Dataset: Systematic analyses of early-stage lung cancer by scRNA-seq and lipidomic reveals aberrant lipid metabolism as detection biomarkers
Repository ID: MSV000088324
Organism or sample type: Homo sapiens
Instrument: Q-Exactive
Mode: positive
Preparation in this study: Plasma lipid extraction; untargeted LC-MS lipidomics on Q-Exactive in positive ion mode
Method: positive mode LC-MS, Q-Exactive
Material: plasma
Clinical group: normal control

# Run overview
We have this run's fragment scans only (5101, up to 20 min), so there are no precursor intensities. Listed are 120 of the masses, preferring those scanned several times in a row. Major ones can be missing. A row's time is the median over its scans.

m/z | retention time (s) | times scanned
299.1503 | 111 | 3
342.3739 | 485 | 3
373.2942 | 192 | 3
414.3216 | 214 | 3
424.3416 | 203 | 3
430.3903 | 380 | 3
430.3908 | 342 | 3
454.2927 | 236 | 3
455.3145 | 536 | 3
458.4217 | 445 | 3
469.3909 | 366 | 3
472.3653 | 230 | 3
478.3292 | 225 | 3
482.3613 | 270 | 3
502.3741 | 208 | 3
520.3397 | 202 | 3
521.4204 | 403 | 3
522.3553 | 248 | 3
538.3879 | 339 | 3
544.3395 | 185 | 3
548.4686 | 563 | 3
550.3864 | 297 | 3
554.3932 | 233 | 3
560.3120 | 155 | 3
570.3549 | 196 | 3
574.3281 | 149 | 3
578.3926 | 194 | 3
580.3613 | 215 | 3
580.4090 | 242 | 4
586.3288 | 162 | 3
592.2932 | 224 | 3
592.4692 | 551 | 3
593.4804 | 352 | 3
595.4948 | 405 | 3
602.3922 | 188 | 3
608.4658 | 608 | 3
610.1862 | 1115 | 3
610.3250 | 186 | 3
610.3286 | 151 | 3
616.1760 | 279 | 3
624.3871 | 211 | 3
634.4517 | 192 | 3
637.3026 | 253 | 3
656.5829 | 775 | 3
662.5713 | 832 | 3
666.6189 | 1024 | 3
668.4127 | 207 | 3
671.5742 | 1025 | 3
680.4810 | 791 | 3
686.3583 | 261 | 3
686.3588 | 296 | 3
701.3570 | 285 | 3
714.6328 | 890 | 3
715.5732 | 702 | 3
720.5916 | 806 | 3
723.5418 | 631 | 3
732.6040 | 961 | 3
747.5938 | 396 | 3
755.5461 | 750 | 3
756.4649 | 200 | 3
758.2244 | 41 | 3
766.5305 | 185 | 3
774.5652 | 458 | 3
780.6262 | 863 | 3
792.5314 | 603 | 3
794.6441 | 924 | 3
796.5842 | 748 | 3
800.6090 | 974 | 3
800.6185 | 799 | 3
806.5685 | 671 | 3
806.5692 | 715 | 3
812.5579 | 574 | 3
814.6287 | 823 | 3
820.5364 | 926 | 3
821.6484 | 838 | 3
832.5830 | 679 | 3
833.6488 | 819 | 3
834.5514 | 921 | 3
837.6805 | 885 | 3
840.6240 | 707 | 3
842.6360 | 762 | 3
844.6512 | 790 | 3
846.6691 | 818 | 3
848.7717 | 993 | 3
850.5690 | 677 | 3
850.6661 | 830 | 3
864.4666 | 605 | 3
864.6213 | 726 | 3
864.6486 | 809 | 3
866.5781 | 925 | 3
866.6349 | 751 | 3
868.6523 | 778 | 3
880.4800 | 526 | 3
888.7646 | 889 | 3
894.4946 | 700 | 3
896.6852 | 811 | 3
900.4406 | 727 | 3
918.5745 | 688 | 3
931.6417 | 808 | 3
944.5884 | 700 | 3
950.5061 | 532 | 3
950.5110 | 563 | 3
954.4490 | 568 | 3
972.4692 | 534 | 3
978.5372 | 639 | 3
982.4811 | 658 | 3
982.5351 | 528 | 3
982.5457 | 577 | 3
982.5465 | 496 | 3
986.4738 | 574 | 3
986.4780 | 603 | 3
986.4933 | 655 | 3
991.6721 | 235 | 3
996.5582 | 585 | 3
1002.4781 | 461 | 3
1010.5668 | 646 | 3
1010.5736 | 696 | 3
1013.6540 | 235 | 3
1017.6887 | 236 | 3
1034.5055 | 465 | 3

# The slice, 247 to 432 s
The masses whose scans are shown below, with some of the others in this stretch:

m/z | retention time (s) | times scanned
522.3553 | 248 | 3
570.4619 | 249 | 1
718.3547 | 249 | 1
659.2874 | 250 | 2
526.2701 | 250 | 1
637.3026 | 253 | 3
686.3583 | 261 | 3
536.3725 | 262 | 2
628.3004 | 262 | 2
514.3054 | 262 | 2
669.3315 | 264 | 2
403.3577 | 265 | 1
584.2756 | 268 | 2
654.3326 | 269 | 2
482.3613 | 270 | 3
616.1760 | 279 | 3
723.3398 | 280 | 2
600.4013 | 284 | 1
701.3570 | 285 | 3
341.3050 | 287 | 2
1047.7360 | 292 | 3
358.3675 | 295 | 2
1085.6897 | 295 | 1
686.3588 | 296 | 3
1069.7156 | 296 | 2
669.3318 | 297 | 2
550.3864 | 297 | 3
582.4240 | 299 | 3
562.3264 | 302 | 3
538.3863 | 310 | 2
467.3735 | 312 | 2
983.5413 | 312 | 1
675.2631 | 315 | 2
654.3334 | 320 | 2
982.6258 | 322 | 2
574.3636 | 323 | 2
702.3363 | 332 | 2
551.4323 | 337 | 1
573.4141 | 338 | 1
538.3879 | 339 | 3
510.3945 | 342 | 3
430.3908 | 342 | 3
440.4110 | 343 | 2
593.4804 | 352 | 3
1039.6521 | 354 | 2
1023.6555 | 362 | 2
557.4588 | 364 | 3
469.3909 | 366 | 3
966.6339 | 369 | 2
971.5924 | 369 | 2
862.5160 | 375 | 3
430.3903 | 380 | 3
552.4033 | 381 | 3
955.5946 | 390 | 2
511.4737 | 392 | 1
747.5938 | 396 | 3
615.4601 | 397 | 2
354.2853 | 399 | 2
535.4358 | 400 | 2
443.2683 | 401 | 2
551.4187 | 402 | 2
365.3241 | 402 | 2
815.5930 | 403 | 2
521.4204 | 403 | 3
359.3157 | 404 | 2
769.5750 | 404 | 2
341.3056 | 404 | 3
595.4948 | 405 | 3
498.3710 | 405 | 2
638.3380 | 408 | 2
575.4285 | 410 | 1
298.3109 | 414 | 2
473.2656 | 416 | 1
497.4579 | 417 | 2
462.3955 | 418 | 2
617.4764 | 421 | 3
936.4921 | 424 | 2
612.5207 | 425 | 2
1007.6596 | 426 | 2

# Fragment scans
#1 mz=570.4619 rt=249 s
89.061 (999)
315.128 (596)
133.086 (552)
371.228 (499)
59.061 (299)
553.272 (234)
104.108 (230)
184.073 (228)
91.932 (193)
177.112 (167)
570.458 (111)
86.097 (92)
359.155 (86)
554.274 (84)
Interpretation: Best ion formula, uncertain: C29H64NO9+. A better scan would help confirm this.
Annotated peaks: m/z 570.458 C29H64NO9+ precursor; m/z 371.228 C16H35O9+ (C13H29N lost); m/z 177.112 C8H17O4+; m/z 133.086 C6H13O3+; m/z 89.061 C4H9O2+

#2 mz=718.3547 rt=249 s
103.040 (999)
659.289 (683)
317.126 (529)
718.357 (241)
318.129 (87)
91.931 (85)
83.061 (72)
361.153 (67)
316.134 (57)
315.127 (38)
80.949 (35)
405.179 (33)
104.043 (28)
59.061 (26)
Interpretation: Fragments with one fitting formula: 103.040 C4H7O3+, 83.061 C4H7N2+.

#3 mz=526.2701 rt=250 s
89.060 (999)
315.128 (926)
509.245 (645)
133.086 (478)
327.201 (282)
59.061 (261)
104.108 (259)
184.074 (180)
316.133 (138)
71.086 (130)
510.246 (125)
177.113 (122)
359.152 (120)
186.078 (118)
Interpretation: Precursor loses NH3 to 509.245. Fragments with one fitting formula: 104.108 C5H14NO+, 89.060 C4H9O2+, 71.086 C5H11+, 59.061 C2H7N2+. Often a marker: 104.108 (choline), 89.060 (polyethylene glycol unit); isomers are possible. Ranked ion formulas (unconfirmed): C24H40N5O6S+, score 0.08.

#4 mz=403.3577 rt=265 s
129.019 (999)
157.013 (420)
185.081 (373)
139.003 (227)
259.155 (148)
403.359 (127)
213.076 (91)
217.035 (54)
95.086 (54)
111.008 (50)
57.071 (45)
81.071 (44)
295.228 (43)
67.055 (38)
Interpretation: Fragments with one fitting formula: 111.008 C5H3O3+, 95.086 C7H11+.

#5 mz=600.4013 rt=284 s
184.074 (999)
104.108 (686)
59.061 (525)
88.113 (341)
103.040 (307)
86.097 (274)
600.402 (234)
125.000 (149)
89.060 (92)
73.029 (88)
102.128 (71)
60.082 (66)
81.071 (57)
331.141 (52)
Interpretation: Fragments are those of a lysophosphatidylcholine. Mass fits LPC 24:4, C32H58NO7P, as [M+H]+.
Annotated peaks: m/z 600.402 C32H59NO7P+ precursor; m/z 125.000 C2H6O4P+; m/z 104.108 C5H14NO+; m/z 103.040 C4H7O3+; m/z 102.128 C6H16N+; m/z 88.113 C5H14N+; m/z 86.097 C5H12N+; m/z 81.071 C6H9+; m/z 73.029 C3H5O2+; m/z 60.082 C3H10N+

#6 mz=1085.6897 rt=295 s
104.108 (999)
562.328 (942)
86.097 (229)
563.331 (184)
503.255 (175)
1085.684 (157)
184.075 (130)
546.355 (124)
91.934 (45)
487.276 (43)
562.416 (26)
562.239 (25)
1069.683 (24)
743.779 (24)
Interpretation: The ion is C52H108KN2O14P2+. Another ion of the same compound would help confirm this.
Annotated peaks: m/z 104.108 C5H14NO+; m/z 86.097 C5H12N+

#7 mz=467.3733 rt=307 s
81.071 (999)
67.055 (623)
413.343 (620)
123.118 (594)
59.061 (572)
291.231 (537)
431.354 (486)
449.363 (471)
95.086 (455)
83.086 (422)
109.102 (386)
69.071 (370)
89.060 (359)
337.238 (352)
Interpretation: The ion is C28H51O5+.
Annotated peaks: m/z 449.363 C28H49O4+ (H2O lost); m/z 431.354 C28H47O3+ (2 H2O lost); m/z 413.343 C28H45O2+ (3 H2O lost); m/z 337.238 C20H33O4+ (C8H18O lost); m/z 123.118 C9H15+; m/z 109.102 C8H13+; m/z 95.086 C7H11+; m/z 83.086 C6H11+; m/z 81.071 C6H9+; m/z 69.071 C5H9+; m/z 67.055 C5H7+

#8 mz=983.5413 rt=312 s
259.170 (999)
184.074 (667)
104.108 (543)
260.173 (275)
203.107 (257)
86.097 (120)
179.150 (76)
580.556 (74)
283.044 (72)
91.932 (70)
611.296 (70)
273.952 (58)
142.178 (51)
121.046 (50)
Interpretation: Fragments with one fitting formula: 104.108 C5H14NO+, 86.097 C5H12N+. Often a marker: 104.108 (choline); isomers are possible.

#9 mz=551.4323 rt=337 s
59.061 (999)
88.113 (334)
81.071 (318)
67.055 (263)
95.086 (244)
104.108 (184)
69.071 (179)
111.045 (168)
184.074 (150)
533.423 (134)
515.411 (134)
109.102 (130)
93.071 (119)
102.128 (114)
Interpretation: Precursor loses H2O to 533.423, 2 H2O to 515.411. Fragments with one fitting formula: 109.102 C8H13+, 104.108 C5H14NO+, 102.128 C6H16N+, 95.086 C7H11+, 93.071 C7H9+, 88.113 C5H14N+, 81.071 C6H9+, 69.071 C5H9+, 67.055 C5H7+, 59.061 C2H7N2+. Often a marker: 104.108 (choline); isomers are possible.

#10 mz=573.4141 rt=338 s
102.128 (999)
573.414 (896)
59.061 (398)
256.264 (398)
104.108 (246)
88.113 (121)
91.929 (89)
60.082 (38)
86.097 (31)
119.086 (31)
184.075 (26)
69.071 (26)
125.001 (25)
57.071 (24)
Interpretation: Fragments with one fitting formula: 104.108 C5H14NO+, 102.128 C6H16N+, 88.113 C5H14N+, 59.061 C2H7N2+. Often a marker: 104.108 (choline); isomers are possible. Ranked ion formulas (unconfirmed): C30H57N2O8+, score 0.09.

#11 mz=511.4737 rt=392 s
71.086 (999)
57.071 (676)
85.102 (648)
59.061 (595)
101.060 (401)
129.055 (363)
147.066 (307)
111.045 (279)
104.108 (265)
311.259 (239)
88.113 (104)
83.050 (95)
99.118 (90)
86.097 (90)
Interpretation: The ion is C32H63O4+.
Annotated peaks: m/z 311.259 C19H35O3+; m/z 147.066 C6H11O4+; m/z 129.055 C6H9O3+; m/z 111.045 C6H7O2+; m/z 101.060 C5H9O2+; m/z 99.118 C7H15+; m/z 85.102 C6H13+; m/z 83.050 C5H7O+; m/z 71.086 C5H11+; m/z 57.071 C4H9+

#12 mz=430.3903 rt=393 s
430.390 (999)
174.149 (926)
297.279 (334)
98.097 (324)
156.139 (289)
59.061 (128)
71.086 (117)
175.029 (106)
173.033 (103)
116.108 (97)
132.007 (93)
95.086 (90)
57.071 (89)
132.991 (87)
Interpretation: C25H52NO4+; most likely C25H51NO4 as [M+H]+. No structure assigned. Class: Fatty Acyls.
Candidates for C25H51NO4 [M+H]+, with the chance of each: CCCCCCCCCCCCCCCC(=O)OC(C)CN(CC(C)O)CC(C)O (in silico): 0.19; something else: 0.81
Annotated peaks: m/z 430.390 C25H52NO4+ precursor; m/z 297.279 C19H37O2+ (C6H15NO2 lost); m/z 174.149 C9H20NO2+; m/z 156.139 C9H18NO+; m/z 116.108 C6H14NO+; m/z 98.097 C6H12N+; m/z 95.086 C7H11+; m/z 71.086 C5H11+; m/z 57.071 C4H9+

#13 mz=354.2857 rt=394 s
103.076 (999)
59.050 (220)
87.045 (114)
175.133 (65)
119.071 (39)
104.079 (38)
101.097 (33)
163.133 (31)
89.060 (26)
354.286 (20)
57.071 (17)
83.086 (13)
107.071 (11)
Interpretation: C17H40NO6+; most likely C17H36O6 as [M+NH4]+. No structure assigned. Class: Organooxygen compounds.
Candidates for C17H36O6 [M+NH4]+, with the chance of each: CCCCOCCOCCOCOCCOCCOCCCC: 0.42; something else: 0.58
Annotated peaks: m/z 354.286 C17H40NO6+ precursor; m/z 175.133 C9H19O3+; m/z 103.076 C5H11O2+; m/z 87.045 C4H7O2+; m/z 59.050 C3H7O+

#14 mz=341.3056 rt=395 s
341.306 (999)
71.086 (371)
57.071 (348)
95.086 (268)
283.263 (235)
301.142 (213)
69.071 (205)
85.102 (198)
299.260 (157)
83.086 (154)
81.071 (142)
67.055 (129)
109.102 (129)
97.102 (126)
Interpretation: The ion is C21H41O3+. Class: Glycerolipids. May be an in-source fragment.
Annotated peaks: m/z 341.306 C21H41O3+ precursor; m/z 299.260 C18H35O3+ (C3H6 lost); m/z 283.263 C18H35O2+ (C3H6O lost); m/z 109.102 C8H13+; m/z 97.102 C7H13+; m/z 95.086 C7H11+; m/z 85.102 C6H13+; m/z 83.086 C6H11+; m/z 81.071 C6H9+; m/z 71.086 C5H11+; m/z 69.071 C5H9+; m/z 67.055 C5H7+; m/z 57.071 C4H9+

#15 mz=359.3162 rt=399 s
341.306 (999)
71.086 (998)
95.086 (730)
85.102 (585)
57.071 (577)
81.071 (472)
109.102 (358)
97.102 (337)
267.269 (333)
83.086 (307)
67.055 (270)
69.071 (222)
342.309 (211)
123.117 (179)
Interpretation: MG 18:0, C21H42O4, [M+H]+ (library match). Compound class: monoacylglycerol.
Annotated peaks: m/z 341.306 C21H41O3+ (H2O lost); m/z 267.269 C18H35O+ (C3H8O3 lost); m/z 123.117 C9H15+; m/z 109.102 C8H13+; m/z 97.102 C7H13+; m/z 95.086 C7H11+; m/z 85.102 C6H13+; m/z 83.086 C6H11+; m/z 81.071 C6H9+; m/z 71.086 C5H11+; m/z 69.071 C5H9+; m/z 67.055 C5H7+; m/z 57.071 C4H9+

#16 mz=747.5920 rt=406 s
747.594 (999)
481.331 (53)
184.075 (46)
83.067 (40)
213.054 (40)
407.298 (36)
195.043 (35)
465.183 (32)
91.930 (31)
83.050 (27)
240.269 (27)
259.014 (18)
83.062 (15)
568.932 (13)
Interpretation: Fragments with one fitting formula: 83.062 C4H7N2+.

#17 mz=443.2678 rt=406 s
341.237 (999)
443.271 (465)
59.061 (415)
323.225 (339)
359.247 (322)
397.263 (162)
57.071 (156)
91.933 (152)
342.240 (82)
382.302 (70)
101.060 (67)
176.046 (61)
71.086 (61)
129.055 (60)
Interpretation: Precursor loses CH2O2 to 397.263. Fragments with one fitting formula: 71.086 C5H11+, 59.061 C2H7N2+, 57.071 C4H9+.

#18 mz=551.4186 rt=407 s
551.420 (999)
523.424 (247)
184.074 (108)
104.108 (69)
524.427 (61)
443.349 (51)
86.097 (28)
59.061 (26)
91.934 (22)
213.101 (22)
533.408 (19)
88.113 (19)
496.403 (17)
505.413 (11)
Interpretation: Best ion formula, uncertain: C28H60N2O6P+.
Candidates for C28H59N2O6P [M+H]+, with the chance of each: CCCCCCCCCCCCCCCCCC(=O)NCC(COP(=O)([O-])OCC[N+](C)(C)C)OCC: 0.16; something else: 0.84
Annotated peaks: m/z 551.420 C28H60N2O6P+ precursor; m/z 533.408 C28H58N2O5P+ (H2O lost); m/z 523.424 C27H60N2O5P+ (CO lost); m/z 505.413 C27H58N2O4P+ (CH2O2 lost); m/z 213.101 C6H18N2O4P+; m/z 104.108 C5H14NO+; m/z 88.113 C5H14N+; m/z 86.097 C5H12N+; m/z 59.061 C2H7N2+

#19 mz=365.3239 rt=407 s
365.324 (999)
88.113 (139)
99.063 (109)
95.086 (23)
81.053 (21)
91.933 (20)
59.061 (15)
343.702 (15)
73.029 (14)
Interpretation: Fragments with one fitting formula: 95.086 C7H11+, 88.113 C5H14N+, 73.029 C3H5O2+, 59.061 C2H7N2+.

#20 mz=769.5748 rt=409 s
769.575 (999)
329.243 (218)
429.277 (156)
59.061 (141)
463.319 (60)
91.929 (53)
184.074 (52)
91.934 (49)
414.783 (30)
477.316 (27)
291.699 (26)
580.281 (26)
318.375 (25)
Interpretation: Best ion formula, uncertain: C44H82O8P+. Another ion of the same compound would help confirm this.
Annotated peaks: m/z 769.575 C44H82O8P+ precursor; m/z 463.319 C24H48O6P+; m/z 429.277 C23H42O5P+

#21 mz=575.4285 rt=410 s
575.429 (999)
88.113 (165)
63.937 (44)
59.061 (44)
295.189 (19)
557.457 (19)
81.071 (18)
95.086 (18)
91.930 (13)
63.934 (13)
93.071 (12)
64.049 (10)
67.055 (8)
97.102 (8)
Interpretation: Fragments with one fitting formula: 95.086 C7H11+, 93.071 C7H9+, 88.113 C5H14N+, 81.071 C6H9+, 59.061 C2H7N2+.

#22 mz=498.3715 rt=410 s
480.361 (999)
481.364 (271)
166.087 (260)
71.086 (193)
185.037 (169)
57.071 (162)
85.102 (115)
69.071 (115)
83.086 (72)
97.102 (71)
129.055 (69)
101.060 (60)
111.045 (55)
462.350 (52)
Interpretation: Precursor loses H2O to 480.361. Fragments with one fitting formula: 97.102 C7H13+, 85.102 C6H13+, 83.086 C6H11+, 71.086 C5H11+, 69.071 C5H9+, 57.071 C4H9+. Ranked ion formulas (unconfirmed): C30H48N3O3+, score 0.20.

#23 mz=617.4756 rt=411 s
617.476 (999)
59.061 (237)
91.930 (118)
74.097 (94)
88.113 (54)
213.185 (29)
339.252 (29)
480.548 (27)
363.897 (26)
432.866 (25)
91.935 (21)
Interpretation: Best ion formula, uncertain: C36H66NaO6+. A better scan would help confirm this.

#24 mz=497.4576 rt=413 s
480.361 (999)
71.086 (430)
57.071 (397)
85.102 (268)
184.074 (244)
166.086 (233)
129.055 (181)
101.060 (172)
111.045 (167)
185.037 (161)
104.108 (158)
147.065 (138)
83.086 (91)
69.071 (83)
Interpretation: The ion is C31H61O4+.

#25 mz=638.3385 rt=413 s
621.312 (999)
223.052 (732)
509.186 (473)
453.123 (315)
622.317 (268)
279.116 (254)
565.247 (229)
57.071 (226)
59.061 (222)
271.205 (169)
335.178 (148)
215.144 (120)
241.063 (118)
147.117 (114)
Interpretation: Best ion formula, uncertain: C33H54NO7P2+.
Candidates for C33H50O7P2 [M+NH4]+, with the chance of each: CC(C)(C)c1ccc(OP2OCC3(CO2)COP(=O)(Oc2ccc(C(C)(C)C)cc2C(C)(C)C)OC3)c(C(C)(C)C)c1: 0.45; something else: 0.55
Annotated peaks: m/z 621.312 C33H51O7P2+ (NH3 lost); m/z 565.247 C29H43O7P2+ (C4H11N lost); m/z 509.186 C25H35O7P2+ (C8H19N lost); m/z 453.123 C21H27O7P2+ (C12H27N lost); m/z 271.205 C19H27O+; m/z 241.063 C11H14O4P+; m/z 215.144 C15H19O+; m/z 147.117 C11H15+; m/z 57.071 C4H9+

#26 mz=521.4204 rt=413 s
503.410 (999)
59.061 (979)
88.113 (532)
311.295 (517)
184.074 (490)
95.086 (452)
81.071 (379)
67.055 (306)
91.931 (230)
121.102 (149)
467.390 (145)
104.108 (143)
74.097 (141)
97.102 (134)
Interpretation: Precursor loses H2O to 503.410, 3 H2O to 467.390. Fragments with one fitting formula: 121.102 C9H13+, 104.108 C5H14NO+, 97.102 C7H13+, 95.086 C7H11+, 88.113 C5H14N+, 81.071 C6H9+, 74.097 C4H12N+, 67.055 C5H7+, 59.061 C2H7N2+. Ranked ion formulas (unconfirmed): C27H57N2O7+, score 0.17.

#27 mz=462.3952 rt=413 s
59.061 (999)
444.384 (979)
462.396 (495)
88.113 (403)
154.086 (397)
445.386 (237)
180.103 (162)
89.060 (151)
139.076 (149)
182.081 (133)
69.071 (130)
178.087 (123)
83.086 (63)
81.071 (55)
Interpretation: Fragments with one fitting formula: 89.060 C4H9O2+, 88.113 C5H14N+, 83.086 C6H11+, 81.071 C6H9+, 69.071 C5H9+, 59.061 C2H7N2+. Often a marker: 89.060 (polyethylene glycol unit); isomers are possible.

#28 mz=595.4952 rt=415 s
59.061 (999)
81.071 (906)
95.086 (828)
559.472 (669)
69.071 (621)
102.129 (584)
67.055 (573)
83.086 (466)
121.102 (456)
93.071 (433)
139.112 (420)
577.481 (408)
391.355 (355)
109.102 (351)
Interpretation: Best ion formula, uncertain: C36H67O6+.
Annotated peaks: m/z 577.481 C36H65O5+ (H2O lost); m/z 559.472 C36H63O4+ (2 H2O lost); m/z 139.112 C9H15O+; m/z 121.102 C9H13+; m/z 109.102 C8H13+; m/z 95.086 C7H11+; m/z 93.071 C7H9+; m/z 83.086 C6H11+; m/z 81.071 C6H9+; m/z 69.071 C5H9+; m/z 67.055 C5H7+

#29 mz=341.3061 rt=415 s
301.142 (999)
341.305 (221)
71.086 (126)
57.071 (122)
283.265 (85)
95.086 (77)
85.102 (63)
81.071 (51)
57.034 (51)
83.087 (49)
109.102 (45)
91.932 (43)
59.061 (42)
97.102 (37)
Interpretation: This mass peaks at the same time as that of scan 15, and the two masses fit one molecule, C21H42O4, as [M+H]+ there and [M+H-H2O]+ here. So this ion is probably C21H41O3+.

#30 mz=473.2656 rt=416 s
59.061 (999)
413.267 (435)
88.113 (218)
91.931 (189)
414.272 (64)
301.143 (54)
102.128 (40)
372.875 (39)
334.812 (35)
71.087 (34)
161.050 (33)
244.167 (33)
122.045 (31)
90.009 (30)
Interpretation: Fragments with one fitting formula: 88.113 C5H14N+, 59.061 C2H7N2+.

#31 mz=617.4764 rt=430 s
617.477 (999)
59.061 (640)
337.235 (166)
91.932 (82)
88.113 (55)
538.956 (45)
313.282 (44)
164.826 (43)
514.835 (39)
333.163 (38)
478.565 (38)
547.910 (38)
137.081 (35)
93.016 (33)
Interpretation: Best ion formula, uncertain: C36H66NaO6+. A better scan would help confirm this.

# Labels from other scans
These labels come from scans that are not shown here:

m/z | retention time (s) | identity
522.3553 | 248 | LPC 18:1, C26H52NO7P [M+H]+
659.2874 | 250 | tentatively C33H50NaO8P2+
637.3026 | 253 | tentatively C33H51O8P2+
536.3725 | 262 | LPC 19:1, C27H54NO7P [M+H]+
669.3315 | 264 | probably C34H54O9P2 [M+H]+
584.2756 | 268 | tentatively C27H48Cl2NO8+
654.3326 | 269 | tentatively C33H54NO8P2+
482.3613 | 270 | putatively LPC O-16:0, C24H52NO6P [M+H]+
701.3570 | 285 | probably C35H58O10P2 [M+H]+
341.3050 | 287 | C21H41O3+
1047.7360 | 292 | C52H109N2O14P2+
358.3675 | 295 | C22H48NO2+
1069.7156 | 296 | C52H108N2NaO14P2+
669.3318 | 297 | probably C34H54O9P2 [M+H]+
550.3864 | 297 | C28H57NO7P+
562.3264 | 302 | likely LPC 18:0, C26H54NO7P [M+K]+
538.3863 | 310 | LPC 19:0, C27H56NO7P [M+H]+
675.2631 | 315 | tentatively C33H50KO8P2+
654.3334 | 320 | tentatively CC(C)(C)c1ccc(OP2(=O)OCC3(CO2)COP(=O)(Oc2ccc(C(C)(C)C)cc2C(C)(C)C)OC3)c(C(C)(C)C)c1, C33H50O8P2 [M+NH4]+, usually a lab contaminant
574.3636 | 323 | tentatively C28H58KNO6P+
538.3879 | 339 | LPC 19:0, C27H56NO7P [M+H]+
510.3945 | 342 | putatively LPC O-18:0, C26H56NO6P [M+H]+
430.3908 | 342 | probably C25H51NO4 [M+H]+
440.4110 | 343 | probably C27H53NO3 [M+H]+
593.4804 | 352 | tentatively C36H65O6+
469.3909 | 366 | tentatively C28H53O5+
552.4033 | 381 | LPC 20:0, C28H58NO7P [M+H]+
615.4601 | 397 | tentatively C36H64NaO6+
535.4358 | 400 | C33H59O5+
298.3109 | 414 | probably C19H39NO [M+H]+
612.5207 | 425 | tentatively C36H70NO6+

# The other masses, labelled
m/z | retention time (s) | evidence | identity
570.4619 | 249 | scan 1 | tentatively C29H64NO9+
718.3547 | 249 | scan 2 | no label
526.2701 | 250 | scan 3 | no label
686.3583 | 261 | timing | probably [M+NH4]+ of the molecule that gives 669.3315 (C34H54O9P2)
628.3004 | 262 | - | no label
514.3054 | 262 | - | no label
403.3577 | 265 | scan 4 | no label
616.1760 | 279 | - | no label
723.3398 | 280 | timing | probably [M+Na]+ of the molecule that gives 701.3570 (C35H58O10P2)
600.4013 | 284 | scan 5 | LPC 24:4, C32H58NO7P [M+H]+
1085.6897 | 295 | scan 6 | probably C52H108KN2O14P2+
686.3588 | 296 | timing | probably [M+NH4]+ of the molecule that gives 669.3318 (C34H54O9P2)
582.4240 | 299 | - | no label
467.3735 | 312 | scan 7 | C28H51O5+
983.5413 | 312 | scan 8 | no label
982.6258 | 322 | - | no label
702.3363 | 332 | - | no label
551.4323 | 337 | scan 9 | no label
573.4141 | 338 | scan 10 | no label
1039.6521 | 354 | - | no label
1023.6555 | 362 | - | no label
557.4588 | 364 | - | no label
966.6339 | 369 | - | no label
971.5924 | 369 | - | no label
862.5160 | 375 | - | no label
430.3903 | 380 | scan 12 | probably C25H51NO4 [M+H]+
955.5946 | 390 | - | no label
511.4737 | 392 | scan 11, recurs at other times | C32H63O4+ (perhaps background, or a peak's tail)
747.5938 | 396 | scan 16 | no label
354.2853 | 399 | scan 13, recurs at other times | probably C17H36O6 [M+NH4]+ (perhaps background, or a peak's tail)
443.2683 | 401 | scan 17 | no label
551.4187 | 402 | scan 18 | tentatively C28H60N2O6P+
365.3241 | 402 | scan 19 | no label
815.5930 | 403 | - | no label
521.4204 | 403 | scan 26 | no label
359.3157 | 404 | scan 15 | putatively MG 18:0, C21H42O4 [M+H]+
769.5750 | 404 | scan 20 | tentatively C44H82O8P+
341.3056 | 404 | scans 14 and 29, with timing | probably [M+H-H2O]+ of the molecule that gives 359.3157 (putatively MG 18:0)
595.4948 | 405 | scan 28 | tentatively C36H67O6+
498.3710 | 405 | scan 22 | no label
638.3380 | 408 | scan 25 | tentatively C33H54NO7P2+
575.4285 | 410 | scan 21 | no label
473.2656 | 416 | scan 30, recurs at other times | no label (perhaps background, or a peak's tail)
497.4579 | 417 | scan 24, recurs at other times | probably C31H61O4+ (perhaps background, or a peak's tail)
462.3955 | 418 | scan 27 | no label
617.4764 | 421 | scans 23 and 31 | tentatively C36H66NaO6+
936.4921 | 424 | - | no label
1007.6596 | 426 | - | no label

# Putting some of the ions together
- At 264 s, 2 masses probably come from one molecule, C34H54O9P2: 669.3315 [M+H]+ and 686.3583 [M+NH4]+.
- At 285 s, 2 masses probably come from one molecule, C35H58O10P2: 701.3570 [M+H]+ and 723.3398 [M+Na]+.
- At 297 s, 2 masses probably come from one molecule, C34H54O9P2: 669.3318 [M+H]+ and 686.3588 [M+NH4]+.
- At 404 s, 2 masses probably come from one molecule, putatively MG 18:0 (C21H42O4): 359.3157 [M+H]+ and 341.3056 [M+H-H2O]+.